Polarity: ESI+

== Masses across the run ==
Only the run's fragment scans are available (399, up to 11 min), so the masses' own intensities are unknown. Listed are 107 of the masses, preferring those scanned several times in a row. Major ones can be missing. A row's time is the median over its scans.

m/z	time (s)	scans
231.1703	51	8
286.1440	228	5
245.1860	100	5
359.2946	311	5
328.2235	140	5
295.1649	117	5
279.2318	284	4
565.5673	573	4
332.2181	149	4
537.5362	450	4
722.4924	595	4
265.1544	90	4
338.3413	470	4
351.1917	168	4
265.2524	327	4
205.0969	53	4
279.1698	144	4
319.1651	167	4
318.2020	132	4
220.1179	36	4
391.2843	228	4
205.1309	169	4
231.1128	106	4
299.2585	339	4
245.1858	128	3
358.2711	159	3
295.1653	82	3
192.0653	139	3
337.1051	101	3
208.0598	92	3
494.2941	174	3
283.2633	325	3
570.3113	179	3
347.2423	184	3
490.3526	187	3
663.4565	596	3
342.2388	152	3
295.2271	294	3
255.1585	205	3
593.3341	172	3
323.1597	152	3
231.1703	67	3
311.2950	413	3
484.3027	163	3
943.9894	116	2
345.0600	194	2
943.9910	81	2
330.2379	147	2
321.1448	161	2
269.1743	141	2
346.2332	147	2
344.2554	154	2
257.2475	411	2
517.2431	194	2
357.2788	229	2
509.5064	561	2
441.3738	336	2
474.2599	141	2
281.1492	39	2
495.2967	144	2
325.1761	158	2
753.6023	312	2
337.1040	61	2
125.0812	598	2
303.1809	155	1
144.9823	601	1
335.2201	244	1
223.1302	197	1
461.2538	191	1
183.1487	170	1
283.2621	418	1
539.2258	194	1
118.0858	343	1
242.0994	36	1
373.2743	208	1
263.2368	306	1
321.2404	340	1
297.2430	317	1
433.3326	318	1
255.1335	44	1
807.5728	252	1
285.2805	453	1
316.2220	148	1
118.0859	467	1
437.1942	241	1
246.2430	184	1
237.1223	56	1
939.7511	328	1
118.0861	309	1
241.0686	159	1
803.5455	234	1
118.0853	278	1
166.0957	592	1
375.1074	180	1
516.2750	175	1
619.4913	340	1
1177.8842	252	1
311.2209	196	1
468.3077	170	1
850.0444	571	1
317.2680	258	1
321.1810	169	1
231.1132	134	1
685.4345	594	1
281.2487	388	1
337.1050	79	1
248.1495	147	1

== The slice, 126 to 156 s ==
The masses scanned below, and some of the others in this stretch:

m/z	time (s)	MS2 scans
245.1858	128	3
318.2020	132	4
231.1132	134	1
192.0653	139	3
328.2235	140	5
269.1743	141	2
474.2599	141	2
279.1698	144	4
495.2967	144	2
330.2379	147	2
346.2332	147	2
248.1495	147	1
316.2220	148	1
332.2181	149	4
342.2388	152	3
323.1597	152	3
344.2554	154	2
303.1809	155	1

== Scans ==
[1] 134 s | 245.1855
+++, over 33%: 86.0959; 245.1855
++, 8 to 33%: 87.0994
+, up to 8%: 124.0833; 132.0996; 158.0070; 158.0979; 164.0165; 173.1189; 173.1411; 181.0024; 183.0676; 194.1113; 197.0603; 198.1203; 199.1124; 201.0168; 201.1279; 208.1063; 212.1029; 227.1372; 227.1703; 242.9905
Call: Ion C12H25N2O3+, likely [M+H]+ of C12H24N2O3; structure open. Confidence 0.91.
Peak formulas, by exact mass:
  245.1855 C12H25N2O3+ precursor
  86.0959 C5H12N+
Ranked candidates for C12H24N2O3 [M+H]+:
  Leucylleucine, CC(C)CC(N)C(=O)NC(CC(C)C)C(=O)O, p=33%
  2-[[(2S)-2-amino-4-methylpentanoyl]amino]hexanoic acid, CCCCC(NC(=O)C(N)CC(C)C)C(=O)O, p=6%
  H-Leu-Ile-OH, CCC(C)C(NC(=O)C(N)CC(C)C)C(=O)O, p=6%
  H-Ile-Leu-OH, CCC(C)C(N)C(=O)NC(CC(C)C)C(=O)O, p=4%
  other, p=51%

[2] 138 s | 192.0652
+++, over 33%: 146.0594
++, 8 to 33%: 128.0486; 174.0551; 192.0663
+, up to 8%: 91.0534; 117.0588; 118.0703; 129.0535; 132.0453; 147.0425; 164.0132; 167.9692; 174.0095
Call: Likely (2-oxo-2,3-dihydro-1H-indol-3-yl)acetic acid, O=C(O)CC1C(O)=Nc2ccccc21 (C10H9NO3, [M+H]+). Confidence 0.76.
Peak formulas, by exact mass:
  192.0663 C10H10NO3+ precursor
  174.0551 C10H8NO2+ loss of H2O
  146.0594 C9H8NO+ loss of CH2O2
  128.0486 C9H6N+ loss of CH2O2 + H2O
Ranked candidates for C10H9NO3 [M+H]+:
  (2-oxo-2,3-dihydro-1H-indol-3-yl)acetic acid, O=C(O)CC1C(O)=Nc2ccccc21, p=76%
  4-hydroxy-1,2-dihydroquinoline-2-carboxylic acid, O=C(O)C1C=C(O)c2ccccc2N1, p=3%
  other, p=21%

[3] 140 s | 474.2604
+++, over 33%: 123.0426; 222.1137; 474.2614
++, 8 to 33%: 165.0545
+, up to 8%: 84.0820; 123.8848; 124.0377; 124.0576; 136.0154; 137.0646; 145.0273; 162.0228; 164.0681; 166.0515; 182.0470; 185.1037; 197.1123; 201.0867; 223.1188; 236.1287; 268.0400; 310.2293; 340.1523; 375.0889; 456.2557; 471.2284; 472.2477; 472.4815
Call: Likely Di-dihydrocaffeoyl spermidine, O=C(CCc1ccc(O)c(O)c1)NCCCCNCCCNC(=O)CCc1ccc(O)c(O)c1 (C25H35N3O6, [M+H]+). Confidence 0.76. Likely class: Phenols.
Peak formulas, by exact mass:
  474.2614 C25H36N3O6+ precursor
  236.1287 C13H18NO3+
  222.1137 C12H16NO3+
  165.0545 C9H9O3+
  145.0273 C9H5O2+
  123.0426 C5H5N3O+•
Ranked candidates for C25H35N3O6 [M+H]+:
  Di-dihydrocaffeoyl spermidine, O=C(CCc1ccc(O)c(O)c1)NCCCCNCCCNC(=O)CCc1ccc(O)c(O)c1, p=76%
  NCCCCN(CCCNC(=O)CCc1ccc(O)c(O)c1)C(=O)CCc1ccc(O)c(O)c1, p=6%
  NCCCNCCCCN(C(=O)CCc1ccc(O)c(O)c1)C(=O)CCc1ccc(O)c(O)c1, p=3%
  NCCCN(CCCCNC(=O)CCc1ccc(O)c(O)c1)C(=O)CCc1ccc(O)c(O)c1, p=3%
  other, p=12%

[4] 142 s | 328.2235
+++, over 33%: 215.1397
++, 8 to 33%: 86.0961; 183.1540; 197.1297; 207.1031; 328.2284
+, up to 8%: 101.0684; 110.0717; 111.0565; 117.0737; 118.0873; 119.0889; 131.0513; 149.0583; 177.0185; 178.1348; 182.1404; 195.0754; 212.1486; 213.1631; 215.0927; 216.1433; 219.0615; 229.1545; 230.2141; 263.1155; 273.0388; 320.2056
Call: Ion C16H30N3O4+, likely [M+H]+ of C16H29N3O4; structure open. Confidence 0.82.
Peak formulas, by exact mass:
  229.1545 C11H21N2O3+ loss of C5H9NO
  215.1397 C10H19N2O3+
  177.0185 C9H5O4+
  110.0717 C5H8N3+
  86.0961 C5H12N+
Ranked candidates for C16H29N3O4 [M+H]+:
  Ile-Pro-Val, CCC(C)C(N)C(=O)N1CCCC1C(=O)NC(C(=O)O)C(C)C, p=39%
  Leu-Pro-Val, CC(C)CC(N)C(=O)N1CCCC1C(=O)NC(C(=O)O)C(C)C, p=11%
  other, p=50%

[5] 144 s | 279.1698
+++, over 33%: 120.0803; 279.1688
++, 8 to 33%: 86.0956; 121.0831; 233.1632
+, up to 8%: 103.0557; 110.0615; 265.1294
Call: [M+H]+ of C15H22N2O3; a weak lead is 2-[[(2S)-2-amino-3-phenylpropanoyl]amino]hexanoic acid, CCCCC(NC(=O)C(N)Cc1ccccc1)C(=O)O or something close to it. This scan alone may not settle the call. Confidence 0.52.
Peak formulas, by exact mass:
  279.1688 C15H23N2O3+ precursor
  233.1632 C14H21N2O+ loss of CH2O2
  120.0803 C8H10N+
  86.0956 C5H12N+

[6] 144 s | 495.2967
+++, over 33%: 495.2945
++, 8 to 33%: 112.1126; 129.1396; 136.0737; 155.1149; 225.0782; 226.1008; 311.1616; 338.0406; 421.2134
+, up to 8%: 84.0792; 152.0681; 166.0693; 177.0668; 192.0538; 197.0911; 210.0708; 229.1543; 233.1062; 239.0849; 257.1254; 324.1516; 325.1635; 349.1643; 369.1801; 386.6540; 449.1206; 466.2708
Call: Tentative composition C28H39N4O4+. This spectrum alone may not be enough to confirm it. Confidence 0.53.
Peak formulas, by exact mass:
  495.2945 C28H39N4O4+ precursor
  466.2708 C27H36N3O4+ loss of CH3N
  421.2134 C25H29N2O4+ loss of C3H10N2
  369.1801 C21H25N2O4+
  349.1643 C20H21N4O2+
  325.1635 C18H21N4O2+
  311.1616 C18H21N3O2+•
  257.1254 C10H17N4O4+
  239.0849 C19H11+
  233.1062 C16H13N2+
  229.1543 C11H21N2O3+
  197.0911 C9H13N2O3+
  192.0538 C9H8N2O3+•
  177.0668 C9H9N2O2+
  152.0681 C6H8N4O+•
  129.1396 C7H17N2+
  112.1126 C7H14N+

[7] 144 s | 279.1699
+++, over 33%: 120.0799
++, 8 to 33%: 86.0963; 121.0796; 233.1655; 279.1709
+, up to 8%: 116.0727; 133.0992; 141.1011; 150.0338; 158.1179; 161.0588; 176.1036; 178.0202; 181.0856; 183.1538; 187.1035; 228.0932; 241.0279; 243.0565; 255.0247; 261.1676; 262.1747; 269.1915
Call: Ion C15H23N2O3+, likely [M+H]+ of C15H22N2O3; structure open. This scan alone may not settle the call. Confidence 0.82.
Peak formulas, by exact mass:
  279.1709 C15H23N2O3+ precursor
  233.1655 C14H21N2O+ loss of CH2O2
  181.0856 C10H13O3+ loss of C5H10N2
  120.0799 C8H10N+
  86.0963 C5H12N+

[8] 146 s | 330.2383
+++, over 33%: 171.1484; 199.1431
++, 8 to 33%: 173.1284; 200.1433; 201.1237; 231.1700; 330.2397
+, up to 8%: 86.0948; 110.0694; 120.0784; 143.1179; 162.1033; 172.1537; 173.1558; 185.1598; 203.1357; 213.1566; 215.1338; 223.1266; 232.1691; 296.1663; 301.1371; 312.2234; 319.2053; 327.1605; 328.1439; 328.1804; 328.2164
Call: Ion C16H32N3O4+, likely [M+H]+ of C16H31N3O4; structure open. Confidence 0.98.
Peak formulas, by exact mass:
  330.2397 C16H32N3O4+ precursor
  232.1691 C15H22NO+
  231.1700 C11H23N2O3+ loss of C5H9NO
  201.1237 C9H17N2O3+
  200.1433 C14H18N+
  199.1431 C10H19N2O2+
  173.1284 C8H17N2O2+
  171.1484 C9H19N2O+
Ranked candidates for C16H31N3O4 [M+H]+:
  Val-Val-Ile, CCC(C)C(NC(=O)C(NC(=O)C(N)C(C)C)C(C)C)C(=O)O, p=16%
  Val-Val-Leu, CC(C)CC(NC(=O)C(NC(=O)C(N)C(C)C)C(C)C)C(=O)O, p=12%
  other, p=72%

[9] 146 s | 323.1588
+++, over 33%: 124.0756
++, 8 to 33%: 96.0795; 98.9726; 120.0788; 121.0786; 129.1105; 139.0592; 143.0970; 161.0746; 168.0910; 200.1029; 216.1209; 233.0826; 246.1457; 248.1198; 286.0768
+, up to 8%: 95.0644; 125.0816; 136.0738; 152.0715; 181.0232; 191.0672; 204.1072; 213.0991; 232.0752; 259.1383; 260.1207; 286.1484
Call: Ion C16H23N2O5+, likely [M+H]+ of C16H22N2O5; structure open. This scan alone may not settle the call. Confidence 0.73.
Peak formulas, by exact mass:
  191.0672 C6H11N2O5+
  181.0232 C7H5N2O4+
  152.0715 C8H10NO2+
  139.0592 C4H11O5+
  124.0756 C7H10NO+

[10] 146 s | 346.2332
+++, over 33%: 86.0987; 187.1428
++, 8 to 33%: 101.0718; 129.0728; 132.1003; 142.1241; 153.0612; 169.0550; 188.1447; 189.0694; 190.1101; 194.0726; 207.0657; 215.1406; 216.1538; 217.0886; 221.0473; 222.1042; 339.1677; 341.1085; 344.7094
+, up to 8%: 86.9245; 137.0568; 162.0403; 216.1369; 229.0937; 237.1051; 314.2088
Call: Tentative composition C16H32N3O5+. Confidence 0.55.
Peak formulas, by exact mass:
  314.2088 C15H28N3O4+ loss of CH4O
  216.1369 C14H18NO+
  215.1406 C13H17N3+•
  190.1101 C11H14N2O+•
  189.0694 C15H9+
  187.1428 C9H19N2O2+
  162.0403 C5H8NO5+
  101.0718 C4H9N2O+
Ranked candidates for C16H31N3O5 [M+H]+:
  Thr-Leu-Ile, CCC(C)C(NC(=O)C(CC(C)C)NC(=O)C(N)C(C)O)C(=O)O, p=16%
  Thr-Ile-Ile, CCC(C)C(NC(=O)C(NC(=O)C(N)C(C)O)C(C)CC)C(=O)O, p=10%
  Thr-Ile-Leu, CCC(C)C(NC(=O)C(N)C(C)O)C(=O)NC(CC(C)C)C(=O)O, p=7%
  Thr-Leu-Leu, CC(C)CC(NC(=O)C(CC(C)C)NC(=O)C(N)C(C)O)C(=O)O, p=4%
  other, p=63%

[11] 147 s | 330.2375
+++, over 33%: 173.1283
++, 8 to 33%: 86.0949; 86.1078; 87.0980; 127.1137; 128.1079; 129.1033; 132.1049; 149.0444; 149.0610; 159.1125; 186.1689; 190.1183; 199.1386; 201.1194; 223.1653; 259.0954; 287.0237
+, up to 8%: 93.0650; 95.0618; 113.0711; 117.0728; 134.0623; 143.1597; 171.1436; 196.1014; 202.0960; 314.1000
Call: Ion C16H32N3O4+, likely [M+H]+ of C16H31N3O4; structure open. This scan alone may not settle the call. Confidence 0.70.
Peak formulas, by exact mass:
  223.1653 C9H23N2O4+
  190.1183 C7H16N3O3+
  173.1283 C8H17N2O2+
  159.1125 C7H15N2O2+
  128.1079 C7H14NO+
  113.0711 C5H9N2O+
  93.0650 C2H9N2O2+
Ranked candidates for C16H31N3O4 [M+H]+:
  Val-Val-Ile, CCC(C)C(NC(=O)C(NC(=O)C(N)C(C)C)C(C)C)C(=O)O, p=18%
  COC(=O)C(NC(=O)C(NC(=O)C(N)C(C)C)C(C)C)C(C)C, p=3%
  other, p=79%

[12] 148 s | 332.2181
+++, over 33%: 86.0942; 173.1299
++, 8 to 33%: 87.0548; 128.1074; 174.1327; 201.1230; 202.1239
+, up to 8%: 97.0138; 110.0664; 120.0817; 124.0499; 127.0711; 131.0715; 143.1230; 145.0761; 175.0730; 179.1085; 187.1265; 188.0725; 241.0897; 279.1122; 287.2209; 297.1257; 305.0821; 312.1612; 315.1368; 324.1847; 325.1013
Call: Ion C15H30N3O5+, likely [M+H]+ of C15H29N3O5; structure open.

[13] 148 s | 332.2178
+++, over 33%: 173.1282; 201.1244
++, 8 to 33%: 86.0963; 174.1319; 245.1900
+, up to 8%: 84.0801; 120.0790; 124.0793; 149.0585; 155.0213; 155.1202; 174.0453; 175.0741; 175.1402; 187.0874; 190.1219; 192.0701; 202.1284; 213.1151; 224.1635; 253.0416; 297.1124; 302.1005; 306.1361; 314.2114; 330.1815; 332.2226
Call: Ion C15H30N3O5+, likely [M+H]+ of C15H29N3O5; structure open. Confidence 0.96.
Peak formulas, by exact mass:
  201.1244 C9H17N2O3+
  173.1282 C8H17N2O2+
  86.0963 C5H12N+
Ranked candidates for C15H29N3O5 [M+H]+:
  Ser-Leu-Leu, CC(C)CC(NC(=O)C(CC(C)C)NC(=O)C(N)CO)C(=O)O, p=23%
  Ser-Leu-Ile, CCC(C)C(NC(=O)C(CC(C)C)NC(=O)C(N)CO)C(=O)O, p=9%
  Ser-Ile-Leu, CCC(C)C(NC(=O)C(N)CO)C(=O)NC(CC(C)C)C(=O)O, p=7%
  Ser-Ile-Ile, CCC(C)C(NC(=O)C(NC(=O)C(N)CO)C(C)CC)C(=O)O, p=5%
  other, p=56%

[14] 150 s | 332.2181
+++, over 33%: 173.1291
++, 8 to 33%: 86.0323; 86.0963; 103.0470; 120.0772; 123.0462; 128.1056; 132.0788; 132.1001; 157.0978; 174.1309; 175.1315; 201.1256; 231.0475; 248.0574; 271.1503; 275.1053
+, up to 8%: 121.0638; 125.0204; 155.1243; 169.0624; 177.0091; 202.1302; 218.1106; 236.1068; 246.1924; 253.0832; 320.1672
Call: Ion C15H30N3O5+, likely [M+H]+ of C15H29N3O5; structure open. Confidence 0.71.
Peak formulas, by exact mass:
  201.1256 C12H15N3+•
  173.1291 C8H17N2O2+
  157.0978 C7H13N2O2+
  121.0638 C8H9O+
  120.0772 C3H10N3O2+
  86.0963 C5H12N+
Ranked candidates for C15H29N3O5 [M+H]+:
  Ser-Leu-Leu, CC(C)CC(NC(=O)C(CC(C)C)NC(=O)C(N)CO)C(=O)O, p=22%
  Ser-Ile-Ile, CCC(C)C(NC(=O)C(NC(=O)C(N)CO)C(C)CC)C(=O)O, p=16%
  Ser-Leu-Ile, CCC(C)C(NC(=O)C(CC(C)C)NC(=O)C(N)CO)C(=O)O, p=11%
  Ser-Ile-Leu, CCC(C)C(NC(=O)C(N)CO)C(=O)NC(CC(C)C)C(=O)O, p=8%
  Thr-Val-Leu, CC(C)CC(NC(=O)C(NC(=O)C(N)C(C)O)C(C)C)C(=O)O, p=4%
  other, p=39%

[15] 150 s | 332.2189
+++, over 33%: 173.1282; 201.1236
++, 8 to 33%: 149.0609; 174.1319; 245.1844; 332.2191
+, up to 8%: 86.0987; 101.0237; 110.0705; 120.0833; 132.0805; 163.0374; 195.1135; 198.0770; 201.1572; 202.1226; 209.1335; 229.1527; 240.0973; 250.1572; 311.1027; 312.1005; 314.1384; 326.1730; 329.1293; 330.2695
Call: Tentative composition C15H30N3O5+. This scan alone may not settle the call. Confidence 0.83.
Peak formulas, by exact mass:
  332.2191 C15H30N3O5+ precursor
  245.1844 C12H25N2O3+ loss of C3H5NO2
  201.1236 C9H17N2O3+
  173.1282 C8H17N2O2+
Ranked candidates for C15H29N3O5 [M+H]+:
  Ser-Leu-Leu, CC(C)CC(NC(=O)C(CC(C)C)NC(=O)C(N)CO)C(=O)O, p=16%
  Ser-Ile-Ile, CCC(C)C(NC(=O)C(NC(=O)C(N)CO)C(C)CC)C(=O)O, p=12%
  Ser-Leu-Ile, CCC(C)C(NC(=O)C(CC(C)C)NC(=O)C(N)CO)C(=O)O, p=8%
  Ser-Ile-Leu, CCC(C)C(NC(=O)C(N)CO)C(=O)NC(CC(C)C)C(=O)O, p=6%
  Thr-Val-Leu, CC(C)CC(NC(=O)C(NC(=O)C(N)C(C)O)C(C)C)C(=O)O, p=3%
  other, p=55%

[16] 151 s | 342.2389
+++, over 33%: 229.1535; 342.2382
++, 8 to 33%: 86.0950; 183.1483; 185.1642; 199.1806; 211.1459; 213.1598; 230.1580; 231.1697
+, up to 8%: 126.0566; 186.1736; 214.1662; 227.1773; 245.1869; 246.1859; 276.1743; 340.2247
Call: [M+H]+ of C17H31N3O4; a weak lead is diprotin A, CCC(C)C(N)C(=O)N1CCCC1C(=O)NC(C(=O)O)C(C)CC or something close to it. Confidence 0.61.
Peak formulas, by exact mass:
  342.2382 C17H32N3O4+ precursor
  245.1869 C12H25N2O3+ loss of C5H7NO
  231.1697 C11H23N2O3+
  229.1535 C11H21N2O3+
  213.1598 C11H21N2O2+
  199.1806 C11H23N2O+
  185.1642 C10H21N2O+
  183.1483 C10H19N2O+
Ranked candidates for C17H31N3O4 [M+H]+:
  diprotin A, CCC(C)C(N)C(=O)N1CCCC1C(=O)NC(C(=O)O)C(C)CC, p=16%
  other, p=84%

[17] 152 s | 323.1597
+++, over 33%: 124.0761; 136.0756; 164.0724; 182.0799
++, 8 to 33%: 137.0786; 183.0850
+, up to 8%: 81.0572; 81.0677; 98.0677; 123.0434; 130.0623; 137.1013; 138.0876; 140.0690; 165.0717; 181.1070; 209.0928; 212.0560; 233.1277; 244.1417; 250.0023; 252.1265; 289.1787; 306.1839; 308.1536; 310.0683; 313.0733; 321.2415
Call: Tentative composition C16H23N2O5+. Confidence 0.51.
Peak formulas, by exact mass:
  212.0560 C9H10NO5+
  209.0928 C10H13N2O3+
  182.0799 C9H12NO3+
  136.0756 C8H10NO+
  124.0761 C7H10NO+
  123.0434 C7H7O2+

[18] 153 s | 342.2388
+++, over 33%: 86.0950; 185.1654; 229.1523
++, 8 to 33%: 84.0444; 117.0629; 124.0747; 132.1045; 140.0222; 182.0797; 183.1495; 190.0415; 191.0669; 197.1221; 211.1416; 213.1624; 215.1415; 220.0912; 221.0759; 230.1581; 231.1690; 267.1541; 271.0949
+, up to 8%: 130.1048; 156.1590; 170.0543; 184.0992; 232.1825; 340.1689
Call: Composition C17H32N3O4+; not identified further. This scan alone may not settle the call.

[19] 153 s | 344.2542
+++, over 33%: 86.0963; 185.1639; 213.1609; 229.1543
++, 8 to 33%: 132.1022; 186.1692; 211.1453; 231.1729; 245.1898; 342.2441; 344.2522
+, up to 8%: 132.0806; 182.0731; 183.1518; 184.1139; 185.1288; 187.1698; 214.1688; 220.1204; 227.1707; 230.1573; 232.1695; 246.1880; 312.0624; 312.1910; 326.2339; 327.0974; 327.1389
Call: Ion C17H34N3O4+, likely [M+H]+ of C17H33N3O4; structure open. Confidence 0.97.
Peak formulas, by exact mass:
  344.2522 C17H34N3O4+ precursor
  245.1898 C15H23N3+•
  232.1695 C15H22NO+
  229.1543 C11H21N2O3+
  213.1609 C11H21N2O2+
  211.1453 C11H19N2O2+
  185.1639 C10H21N2O+
  132.1022 C6H14NO2+
  86.0963 C5H12N+

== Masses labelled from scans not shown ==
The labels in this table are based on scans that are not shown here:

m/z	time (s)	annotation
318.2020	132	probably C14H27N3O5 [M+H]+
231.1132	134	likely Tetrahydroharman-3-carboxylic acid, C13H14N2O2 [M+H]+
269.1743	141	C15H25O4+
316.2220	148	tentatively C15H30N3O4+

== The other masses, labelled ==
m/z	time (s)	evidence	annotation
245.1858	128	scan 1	probably C12H24N2O3 [M+H]+
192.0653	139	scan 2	likely (2-oxo-2,3-dihydro-1H-indol-3-yl)acetic acid, C10H9NO3 [M+H]+
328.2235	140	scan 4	probably C16H29N3O4 [M+H]+
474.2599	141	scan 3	likely Di-dihydrocaffeoyl spermidine, C25H35N3O6 [M+H]+
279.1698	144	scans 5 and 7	tentatively 2-[[(2S)-2-amino-3-phenylpropanoyl]amino]hexanoic acid or an isomer, C15H22N2O3 [M+H]+
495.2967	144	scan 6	tentatively C28H39N4O4+
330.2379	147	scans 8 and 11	probably C16H31N3O4 [M+H]+
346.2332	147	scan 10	tentatively C16H32N3O5+
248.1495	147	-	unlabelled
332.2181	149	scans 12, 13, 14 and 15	probably C15H29N3O5 [M+H]+
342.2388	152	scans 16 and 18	tentatively diprotin A or an isomer, C17H31N3O4 [M+H]+
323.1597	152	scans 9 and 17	probably C16H22N2O5 [M+H]+
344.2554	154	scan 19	probably C17H33N3O4 [M+H]+
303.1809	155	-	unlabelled